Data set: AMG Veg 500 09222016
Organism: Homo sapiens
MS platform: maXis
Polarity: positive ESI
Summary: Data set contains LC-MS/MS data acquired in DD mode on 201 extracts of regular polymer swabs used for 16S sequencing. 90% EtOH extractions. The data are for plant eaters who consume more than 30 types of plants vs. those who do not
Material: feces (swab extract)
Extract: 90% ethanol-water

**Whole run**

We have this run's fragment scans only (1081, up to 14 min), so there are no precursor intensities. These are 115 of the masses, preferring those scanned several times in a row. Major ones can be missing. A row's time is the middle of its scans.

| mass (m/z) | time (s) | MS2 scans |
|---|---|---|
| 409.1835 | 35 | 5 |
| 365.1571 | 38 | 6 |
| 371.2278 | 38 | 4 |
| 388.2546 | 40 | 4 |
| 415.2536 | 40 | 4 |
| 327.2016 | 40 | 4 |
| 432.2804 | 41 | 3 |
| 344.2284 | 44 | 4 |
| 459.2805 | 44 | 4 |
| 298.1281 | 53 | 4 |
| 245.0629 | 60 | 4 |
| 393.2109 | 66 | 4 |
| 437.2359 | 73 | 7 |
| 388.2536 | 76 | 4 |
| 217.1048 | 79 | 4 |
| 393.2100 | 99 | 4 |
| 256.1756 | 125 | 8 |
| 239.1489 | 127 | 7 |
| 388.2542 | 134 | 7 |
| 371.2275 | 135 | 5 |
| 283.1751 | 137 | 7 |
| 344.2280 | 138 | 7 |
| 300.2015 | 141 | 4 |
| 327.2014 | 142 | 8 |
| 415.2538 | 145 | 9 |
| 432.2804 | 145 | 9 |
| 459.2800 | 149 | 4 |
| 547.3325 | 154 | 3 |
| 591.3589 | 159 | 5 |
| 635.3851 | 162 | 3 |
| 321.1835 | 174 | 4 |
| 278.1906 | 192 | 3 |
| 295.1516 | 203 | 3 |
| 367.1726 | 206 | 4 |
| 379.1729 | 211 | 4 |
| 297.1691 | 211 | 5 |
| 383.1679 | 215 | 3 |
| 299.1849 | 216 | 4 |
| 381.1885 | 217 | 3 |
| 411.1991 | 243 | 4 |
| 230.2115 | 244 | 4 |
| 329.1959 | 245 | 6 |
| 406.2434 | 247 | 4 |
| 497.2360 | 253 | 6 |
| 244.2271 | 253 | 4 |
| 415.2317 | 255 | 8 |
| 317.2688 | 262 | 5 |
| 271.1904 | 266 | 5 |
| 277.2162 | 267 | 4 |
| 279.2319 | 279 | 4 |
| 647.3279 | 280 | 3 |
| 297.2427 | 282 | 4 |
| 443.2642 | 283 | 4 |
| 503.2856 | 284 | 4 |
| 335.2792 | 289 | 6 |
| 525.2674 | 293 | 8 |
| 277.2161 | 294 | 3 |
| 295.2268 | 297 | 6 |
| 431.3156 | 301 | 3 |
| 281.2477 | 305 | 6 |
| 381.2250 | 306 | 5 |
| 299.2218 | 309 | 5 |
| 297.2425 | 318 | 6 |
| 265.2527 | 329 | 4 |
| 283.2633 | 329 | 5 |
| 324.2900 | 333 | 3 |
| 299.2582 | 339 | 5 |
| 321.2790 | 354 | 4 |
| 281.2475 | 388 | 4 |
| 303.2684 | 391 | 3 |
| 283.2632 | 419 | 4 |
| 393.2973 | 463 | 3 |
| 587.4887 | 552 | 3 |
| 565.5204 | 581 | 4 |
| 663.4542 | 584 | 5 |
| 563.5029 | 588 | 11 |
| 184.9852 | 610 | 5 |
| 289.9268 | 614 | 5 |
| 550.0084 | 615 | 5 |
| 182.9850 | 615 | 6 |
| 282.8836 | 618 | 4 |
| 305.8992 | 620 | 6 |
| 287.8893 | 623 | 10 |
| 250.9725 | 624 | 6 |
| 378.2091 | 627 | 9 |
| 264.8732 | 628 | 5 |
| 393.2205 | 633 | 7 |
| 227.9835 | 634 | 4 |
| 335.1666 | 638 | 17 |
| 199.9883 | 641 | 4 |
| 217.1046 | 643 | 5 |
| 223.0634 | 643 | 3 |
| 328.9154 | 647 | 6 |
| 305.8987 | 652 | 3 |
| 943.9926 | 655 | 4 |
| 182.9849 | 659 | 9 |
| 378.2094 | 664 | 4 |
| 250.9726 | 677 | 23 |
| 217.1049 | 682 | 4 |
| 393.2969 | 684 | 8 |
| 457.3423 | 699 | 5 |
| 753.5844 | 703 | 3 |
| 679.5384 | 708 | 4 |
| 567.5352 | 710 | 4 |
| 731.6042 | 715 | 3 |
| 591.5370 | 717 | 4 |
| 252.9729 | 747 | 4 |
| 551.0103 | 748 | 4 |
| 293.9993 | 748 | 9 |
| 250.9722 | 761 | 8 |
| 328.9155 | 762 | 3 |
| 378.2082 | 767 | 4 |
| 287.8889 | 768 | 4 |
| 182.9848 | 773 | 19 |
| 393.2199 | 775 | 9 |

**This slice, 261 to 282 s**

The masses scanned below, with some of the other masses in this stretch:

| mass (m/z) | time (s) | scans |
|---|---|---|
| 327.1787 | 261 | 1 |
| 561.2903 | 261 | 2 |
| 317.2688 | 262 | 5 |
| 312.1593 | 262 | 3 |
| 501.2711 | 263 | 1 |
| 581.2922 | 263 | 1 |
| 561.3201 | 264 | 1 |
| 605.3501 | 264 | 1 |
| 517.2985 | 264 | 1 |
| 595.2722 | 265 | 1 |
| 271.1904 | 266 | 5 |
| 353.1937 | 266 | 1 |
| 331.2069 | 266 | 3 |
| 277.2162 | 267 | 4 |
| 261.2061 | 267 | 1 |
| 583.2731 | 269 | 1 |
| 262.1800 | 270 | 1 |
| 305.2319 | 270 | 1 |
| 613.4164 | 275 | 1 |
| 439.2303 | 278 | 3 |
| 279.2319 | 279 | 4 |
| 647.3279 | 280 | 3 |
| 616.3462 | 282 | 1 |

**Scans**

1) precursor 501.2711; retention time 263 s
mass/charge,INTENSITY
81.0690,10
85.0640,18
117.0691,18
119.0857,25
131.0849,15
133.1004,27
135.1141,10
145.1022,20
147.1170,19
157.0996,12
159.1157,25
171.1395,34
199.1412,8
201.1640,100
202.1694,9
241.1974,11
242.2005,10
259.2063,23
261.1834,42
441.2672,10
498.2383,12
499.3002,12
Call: Best ion formula, uncertain: C25H41O10+. This scan alone may not settle the call.

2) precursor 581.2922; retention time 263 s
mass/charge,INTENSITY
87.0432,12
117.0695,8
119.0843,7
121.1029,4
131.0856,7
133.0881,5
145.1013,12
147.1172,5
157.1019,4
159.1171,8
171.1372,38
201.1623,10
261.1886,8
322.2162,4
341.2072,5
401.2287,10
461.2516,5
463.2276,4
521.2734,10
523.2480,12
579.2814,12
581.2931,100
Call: Best ion formula, uncertain: C28H46NaO11+. This scan alone may not settle the call. Confidence 0.80.
Fragment ions:
- 581.2931 precursor
- 523.2480 C25H40NaO10+ (C3H6O lost)
- 521.2734 C28H41O9+
- 463.2276 C23H36NaO8+
- 461.2516 C26H37O7+
- 401.2287 C22H34NaO5+
- 341.2072 C20H30NaO3+
- 201.1623 C15H21+
- 171.1372 C10H19O2+
- 159.1171 C12H15+
- 147.1172 C11H15+
- 145.1013 C11H13+
- 131.0856 C10H11+
- 119.0843 C9H11+
- 117.0695 C9H9+
- 87.0432 C4H7O2+

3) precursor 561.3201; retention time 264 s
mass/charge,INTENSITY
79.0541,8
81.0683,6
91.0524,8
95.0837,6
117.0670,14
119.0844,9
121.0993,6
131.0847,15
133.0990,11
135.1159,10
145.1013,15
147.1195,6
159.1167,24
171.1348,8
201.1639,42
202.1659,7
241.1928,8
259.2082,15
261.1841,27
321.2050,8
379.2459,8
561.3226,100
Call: Low-mass fragments fit 159.1167 C12H15+, 135.1159 C10H15+, 131.0847 C10H11+, 79.0541 C6H7+. No confident formula. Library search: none.

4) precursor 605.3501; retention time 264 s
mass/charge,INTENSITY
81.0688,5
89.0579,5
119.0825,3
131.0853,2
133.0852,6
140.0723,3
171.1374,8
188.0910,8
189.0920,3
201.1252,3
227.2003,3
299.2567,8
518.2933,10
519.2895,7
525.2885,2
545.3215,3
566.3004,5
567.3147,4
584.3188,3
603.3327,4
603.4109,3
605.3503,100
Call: Low-mass fragments fit 171.1374 C10H19O2+, 133.0852 C6H13O3+, 131.0853 C10H11+. No confident formula. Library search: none.

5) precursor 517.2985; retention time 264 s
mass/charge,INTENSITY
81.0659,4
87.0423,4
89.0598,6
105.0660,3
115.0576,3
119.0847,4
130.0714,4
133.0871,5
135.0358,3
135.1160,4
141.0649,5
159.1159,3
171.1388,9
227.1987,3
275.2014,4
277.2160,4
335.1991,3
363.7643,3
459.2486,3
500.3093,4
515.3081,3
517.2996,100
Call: Low-mass fragments fit 159.1159 C12H15+, 141.0649 C6H9N2O2+, 135.1160 C10H15+, 119.0847 C9H11+. No confident formula. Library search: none.

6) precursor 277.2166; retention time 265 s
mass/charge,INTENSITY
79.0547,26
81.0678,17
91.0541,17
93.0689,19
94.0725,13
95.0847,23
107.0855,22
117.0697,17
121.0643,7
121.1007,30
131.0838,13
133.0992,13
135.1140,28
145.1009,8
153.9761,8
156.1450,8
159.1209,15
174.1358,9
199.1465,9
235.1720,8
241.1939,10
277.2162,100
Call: The ion is C18H29O2+.

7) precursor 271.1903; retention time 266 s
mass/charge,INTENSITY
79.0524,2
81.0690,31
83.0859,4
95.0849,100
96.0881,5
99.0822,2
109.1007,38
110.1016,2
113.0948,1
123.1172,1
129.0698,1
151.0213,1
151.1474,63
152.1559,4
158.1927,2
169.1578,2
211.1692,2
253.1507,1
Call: Likely formula C15H26O4 ([M+H]+, ion C15H27O4+). Confidence 0.89.
Fragment ions:
- 151.1474 C11H19+
- 109.1007 C8H13+
- 95.0849 C7H11+
- 83.0859 C6H11+
- 81.0690 C6H9+

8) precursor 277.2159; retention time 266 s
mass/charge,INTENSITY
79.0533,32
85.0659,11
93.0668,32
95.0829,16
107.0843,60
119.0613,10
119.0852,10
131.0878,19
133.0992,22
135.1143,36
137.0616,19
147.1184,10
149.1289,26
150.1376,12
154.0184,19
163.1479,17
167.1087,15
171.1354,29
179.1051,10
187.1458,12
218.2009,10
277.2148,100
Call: The ion is C18H29O2+. Some main peaks are unassigned, so the spectrum may be mixed.

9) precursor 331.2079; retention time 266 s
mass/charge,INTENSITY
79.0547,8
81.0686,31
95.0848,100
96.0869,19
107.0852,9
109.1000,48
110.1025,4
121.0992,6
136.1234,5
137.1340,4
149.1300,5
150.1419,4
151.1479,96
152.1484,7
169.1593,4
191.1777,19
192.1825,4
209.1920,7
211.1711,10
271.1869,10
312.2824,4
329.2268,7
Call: Low-mass fragments fit 151.1479 C11H19+, 107.0852 C8H11+, 95.0848 C7H11+. No confident formula. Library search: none.

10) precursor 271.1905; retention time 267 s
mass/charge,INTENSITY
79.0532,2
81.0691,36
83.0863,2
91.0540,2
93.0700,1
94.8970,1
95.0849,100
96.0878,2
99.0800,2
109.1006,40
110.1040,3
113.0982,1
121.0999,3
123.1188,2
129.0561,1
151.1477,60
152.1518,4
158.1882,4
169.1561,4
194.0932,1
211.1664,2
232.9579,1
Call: Likely formula C15H26O4 ([M+H]+, ion C15H27O4+). Confidence 0.88.
Fragment ions:
- 151.1477 C11H19+
- 109.1006 C8H13+
- 95.0849 C7H11+
- 81.0691 C6H9+

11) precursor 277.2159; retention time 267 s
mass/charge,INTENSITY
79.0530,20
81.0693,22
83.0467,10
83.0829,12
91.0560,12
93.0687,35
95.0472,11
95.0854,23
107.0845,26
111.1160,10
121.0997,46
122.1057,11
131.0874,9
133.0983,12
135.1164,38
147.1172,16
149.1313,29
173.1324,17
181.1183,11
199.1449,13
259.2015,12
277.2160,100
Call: The ion is C18H29O2+.

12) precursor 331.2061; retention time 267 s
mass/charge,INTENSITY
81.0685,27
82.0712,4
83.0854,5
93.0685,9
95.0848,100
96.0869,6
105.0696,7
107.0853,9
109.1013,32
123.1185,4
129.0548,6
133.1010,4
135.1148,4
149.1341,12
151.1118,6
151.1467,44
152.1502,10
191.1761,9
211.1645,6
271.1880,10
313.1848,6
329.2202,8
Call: Low-mass fragments fit 107.0853 C8H11+, 105.0696 C8H9+, 95.0848 C7H11+, 83.0854 C6H11+. No confident formula. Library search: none.

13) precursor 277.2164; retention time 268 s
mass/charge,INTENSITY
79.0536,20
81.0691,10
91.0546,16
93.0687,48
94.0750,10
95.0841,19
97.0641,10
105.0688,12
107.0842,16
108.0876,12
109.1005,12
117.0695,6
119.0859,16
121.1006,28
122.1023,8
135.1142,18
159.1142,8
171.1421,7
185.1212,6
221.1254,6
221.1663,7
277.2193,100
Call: Low-mass fragments fit 121.1006 C9H13+, 117.0695 C9H9+, 109.1005 C8H13+, 97.0641 C6H9O+, 79.0536 C6H7+. No confident formula. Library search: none.

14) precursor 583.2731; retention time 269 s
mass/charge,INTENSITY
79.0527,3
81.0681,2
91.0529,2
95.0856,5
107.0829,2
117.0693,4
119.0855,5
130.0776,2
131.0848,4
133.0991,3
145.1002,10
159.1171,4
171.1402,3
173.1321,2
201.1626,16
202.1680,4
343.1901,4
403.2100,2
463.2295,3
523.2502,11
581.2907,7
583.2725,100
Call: Neutral losses: C2H4O2 to 523.2502. Low-mass fragments fit 173.1321 C13H17+, 145.1002 C11H13+, 131.0848 C10H11+, 117.0693 C9H9+, 95.0856 C7H11+. No confident formula. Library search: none.

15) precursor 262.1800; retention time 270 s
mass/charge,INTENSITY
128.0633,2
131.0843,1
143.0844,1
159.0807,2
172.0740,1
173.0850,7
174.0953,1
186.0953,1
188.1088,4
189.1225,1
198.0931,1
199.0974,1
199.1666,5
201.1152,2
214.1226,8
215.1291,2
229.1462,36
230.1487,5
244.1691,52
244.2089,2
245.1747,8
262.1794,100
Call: Likely formula C16H23NO2 ([M+H]+, ion C16H24NO2+). This scan alone may not settle the call. Confidence 0.76.
Chance of each structure for C16H23NO2 [M+H]+:
- CCC1C(=O)Nc2c1cc(C(O)C(C)C)c(C)c2C, p=4%
- Cc1c(C(O)C(C)C)cc2c(c1C)NC(=O)C2(C)C, p=4%
- Cc1cc(C(O)C(C)(C)C)cc2c1NC(=O)C2(C)C, p=3%
- other, p=89%
Fragment ions:
- 262.1794 precursor
- 244.1691 C16H22NO+ (H2O lost)
- 229.1462 C15H19NO+•
- 214.1226 C14H16NO+

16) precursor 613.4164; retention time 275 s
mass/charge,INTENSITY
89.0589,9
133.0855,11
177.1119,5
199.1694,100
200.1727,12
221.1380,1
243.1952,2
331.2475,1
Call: Best ion formula, uncertain: C30H61O12+. Confidence 0.83. Likely class: Fatty Acyls.
Fragment ions:
- 199.1694 C12H23O2+
- 177.1119 C8H17O4+
- 133.0855 C6H13O3+
- 89.0589 C4H9O2+

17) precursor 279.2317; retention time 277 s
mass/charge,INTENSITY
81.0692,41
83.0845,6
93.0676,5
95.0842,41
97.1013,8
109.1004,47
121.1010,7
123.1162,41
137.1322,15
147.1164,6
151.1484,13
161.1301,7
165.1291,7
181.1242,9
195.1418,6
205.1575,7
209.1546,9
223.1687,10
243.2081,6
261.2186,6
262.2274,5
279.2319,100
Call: Likely the lipid FA 18:3 (C18H30O2, [M+H]+). Confidence 0.81.
Fragment ions:
- 279.2319 precursor
- 262.2274 C18H30O+•
- 223.1687 C14H23O2+ (C4H8 lost)
- 205.1575 C14H21O+ (C4H10O lost)
- 151.1484 C11H19+
- 147.1164 C11H15+
- 137.1322 C10H17+
- 123.1162 C9H15+
- 121.1010 C9H13+
- 109.1004 C8H13+
- 97.1013 C7H13+
- 95.0842 C7H11+
- 83.0845 C6H11+
- 81.0692 C6H9+

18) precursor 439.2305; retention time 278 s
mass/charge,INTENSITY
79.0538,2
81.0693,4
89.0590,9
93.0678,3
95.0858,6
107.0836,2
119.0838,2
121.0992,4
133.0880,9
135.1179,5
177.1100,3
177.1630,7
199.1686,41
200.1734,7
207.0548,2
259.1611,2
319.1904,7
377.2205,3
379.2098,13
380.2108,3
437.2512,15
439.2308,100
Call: Likely formula C21H36O8 ([M+Na]+, ion C21H36NaO8+). Confidence 0.90. Likely class: Carboxylic acids and derivatives.
Chance of each structure for C21H36O8 [M+Na]+:
- [(2S,3S,4R)-2,3,4-triacetyloxytridecyl] acetate, CCCCCCCCCC(OC(C)=O)C(OC(C)=O)C(COC(C)=O)OC(C)=O, p=16%
- [7-acetyloxy-4,4-bis(3-acetyloxypropyl)heptyl] acetate, CC(=O)OCCCC(CCCOC(C)=O)(CCCOC(C)=O)CCCOC(C)=O, p=9%
- other, p=75%
Fragment ions:
- 439.2308 precursor
- 379.2098 C21H31O6+
- 199.1686 C12H23O2+
- 177.1630 C13H21+
- 95.0858 C7H11+
- 89.0590 C4H9O2+
- 81.0693 C6H9+
- 79.0538 C6H7+

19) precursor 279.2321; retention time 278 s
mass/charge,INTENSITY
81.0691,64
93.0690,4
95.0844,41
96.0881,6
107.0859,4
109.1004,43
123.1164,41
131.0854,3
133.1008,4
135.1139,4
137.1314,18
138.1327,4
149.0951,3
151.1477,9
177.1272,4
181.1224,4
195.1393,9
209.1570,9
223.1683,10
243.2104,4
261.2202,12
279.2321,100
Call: Likely the lipid FA 18:3 (C18H30O2, [M+H]+). Confidence 0.82.
Fragment ions:
- 279.2321 precursor
- 261.2202 C18H29O+ (H2O lost)
- 243.2104 C18H27+ (2 H2O lost)
- 223.1683 C14H23O2+ (C4H8 lost)
- 181.1224 C11H17O2+ (C7H14 lost)
- 177.1272 C12H17O+
- 151.1477 C11H19+
- 149.0951 C10H13O+
- 137.1314 C10H17+
- 133.1008 C10H13+
- 131.0854 C10H11+
- 123.1164 C9H15+
- 109.1004 C8H13+
- 107.0859 C8H11+
- 95.0844 C7H11+
- 93.0690 C7H9+
- 81.0691 C6H9+

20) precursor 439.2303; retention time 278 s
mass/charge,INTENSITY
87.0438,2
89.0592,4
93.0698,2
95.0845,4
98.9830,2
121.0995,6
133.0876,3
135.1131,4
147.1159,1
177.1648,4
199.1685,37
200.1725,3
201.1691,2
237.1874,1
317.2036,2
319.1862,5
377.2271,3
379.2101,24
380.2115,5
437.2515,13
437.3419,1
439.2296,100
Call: Likely formula C21H36O8 ([M+Na]+, ion C21H36NaO8+). Confidence 0.90. Likely class: Carboxylic acids and derivatives.
Chance of each structure for C21H36O8 [M+Na]+:
- [(2S,3S,4R)-2,3,4-triacetyloxytridecyl] acetate, CCCCCCCCCC(OC(C)=O)C(OC(C)=O)C(COC(C)=O)OC(C)=O, p=16%
- [7-acetyloxy-4,4-bis(3-acetyloxypropyl)heptyl] acetate, CC(=O)OCCCC(CCCOC(C)=O)(CCCOC(C)=O)CCCOC(C)=O, p=9%
- other, p=75%
Fragment ions:
- 439.2296 precursor
- 379.2101 C21H31O6+
- 319.1862 C17H28NaO4+
- 199.1685 C12H23O2+
- 95.0845 C7H11+
- 93.0698 C7H9+
- 89.0592 C4H9O2+
- 87.0438 C4H7O2+

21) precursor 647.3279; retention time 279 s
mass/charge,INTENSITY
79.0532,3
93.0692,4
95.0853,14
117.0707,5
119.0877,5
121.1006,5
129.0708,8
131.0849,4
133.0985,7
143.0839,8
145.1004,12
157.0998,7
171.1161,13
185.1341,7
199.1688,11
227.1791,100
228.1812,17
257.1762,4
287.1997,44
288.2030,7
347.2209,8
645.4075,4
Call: Low-mass fragments fit 171.1161 C13H15+, 145.1004 C11H13+, 121.1006 C9H13+, 95.0853 C7H11+. No confident formula. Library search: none.

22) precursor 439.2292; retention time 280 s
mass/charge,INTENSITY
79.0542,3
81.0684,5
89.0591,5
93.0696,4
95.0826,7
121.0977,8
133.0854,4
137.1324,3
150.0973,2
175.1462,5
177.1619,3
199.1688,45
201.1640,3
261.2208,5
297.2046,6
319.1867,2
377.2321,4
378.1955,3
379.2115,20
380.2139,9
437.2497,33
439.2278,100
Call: Likely formula C21H36O8 ([M+Na]+, ion C21H36NaO8+).

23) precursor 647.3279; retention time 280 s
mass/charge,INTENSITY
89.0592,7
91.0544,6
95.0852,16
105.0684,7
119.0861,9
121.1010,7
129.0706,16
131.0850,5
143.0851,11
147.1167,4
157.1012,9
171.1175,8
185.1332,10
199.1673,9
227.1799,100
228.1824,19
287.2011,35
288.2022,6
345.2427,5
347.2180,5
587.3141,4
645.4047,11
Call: Low-mass fragments fit 143.0851 C11H11+, 131.0850 C10H11+, 121.1010 C9H13+, 95.0852 C7H11+, 89.0592 C4H9O2+. No confident formula. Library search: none.

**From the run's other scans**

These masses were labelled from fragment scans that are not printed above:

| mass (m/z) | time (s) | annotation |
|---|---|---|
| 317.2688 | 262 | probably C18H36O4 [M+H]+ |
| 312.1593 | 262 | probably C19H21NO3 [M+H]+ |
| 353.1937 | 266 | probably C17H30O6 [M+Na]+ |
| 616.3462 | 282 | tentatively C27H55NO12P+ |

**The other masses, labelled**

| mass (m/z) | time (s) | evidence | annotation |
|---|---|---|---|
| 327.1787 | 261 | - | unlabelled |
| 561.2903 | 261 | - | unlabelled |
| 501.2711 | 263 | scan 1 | tentatively C25H41O10+ |
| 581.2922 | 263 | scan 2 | tentatively C28H46NaO11+ |
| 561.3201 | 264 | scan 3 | unlabelled |
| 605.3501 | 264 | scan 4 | unlabelled |
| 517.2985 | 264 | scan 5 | unlabelled |
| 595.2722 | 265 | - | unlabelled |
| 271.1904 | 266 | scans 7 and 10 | probably C15H26O4 [M+H]+ |
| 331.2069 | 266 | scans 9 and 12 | unlabelled |
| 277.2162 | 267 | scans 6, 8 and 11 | probably C18H29O2+ |
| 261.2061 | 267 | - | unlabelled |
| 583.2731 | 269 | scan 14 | unlabelled |
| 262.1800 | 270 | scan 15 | probably C16H23NO2 [M+H]+ |
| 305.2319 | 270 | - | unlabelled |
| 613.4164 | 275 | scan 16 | tentatively C30H61O12+ |
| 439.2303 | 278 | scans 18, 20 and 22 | probably C21H36O8 [M+Na]+ |
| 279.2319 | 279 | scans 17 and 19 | likely FA 18:3, C18H30O2 [M+H]+ |
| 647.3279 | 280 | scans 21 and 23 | unlabelled |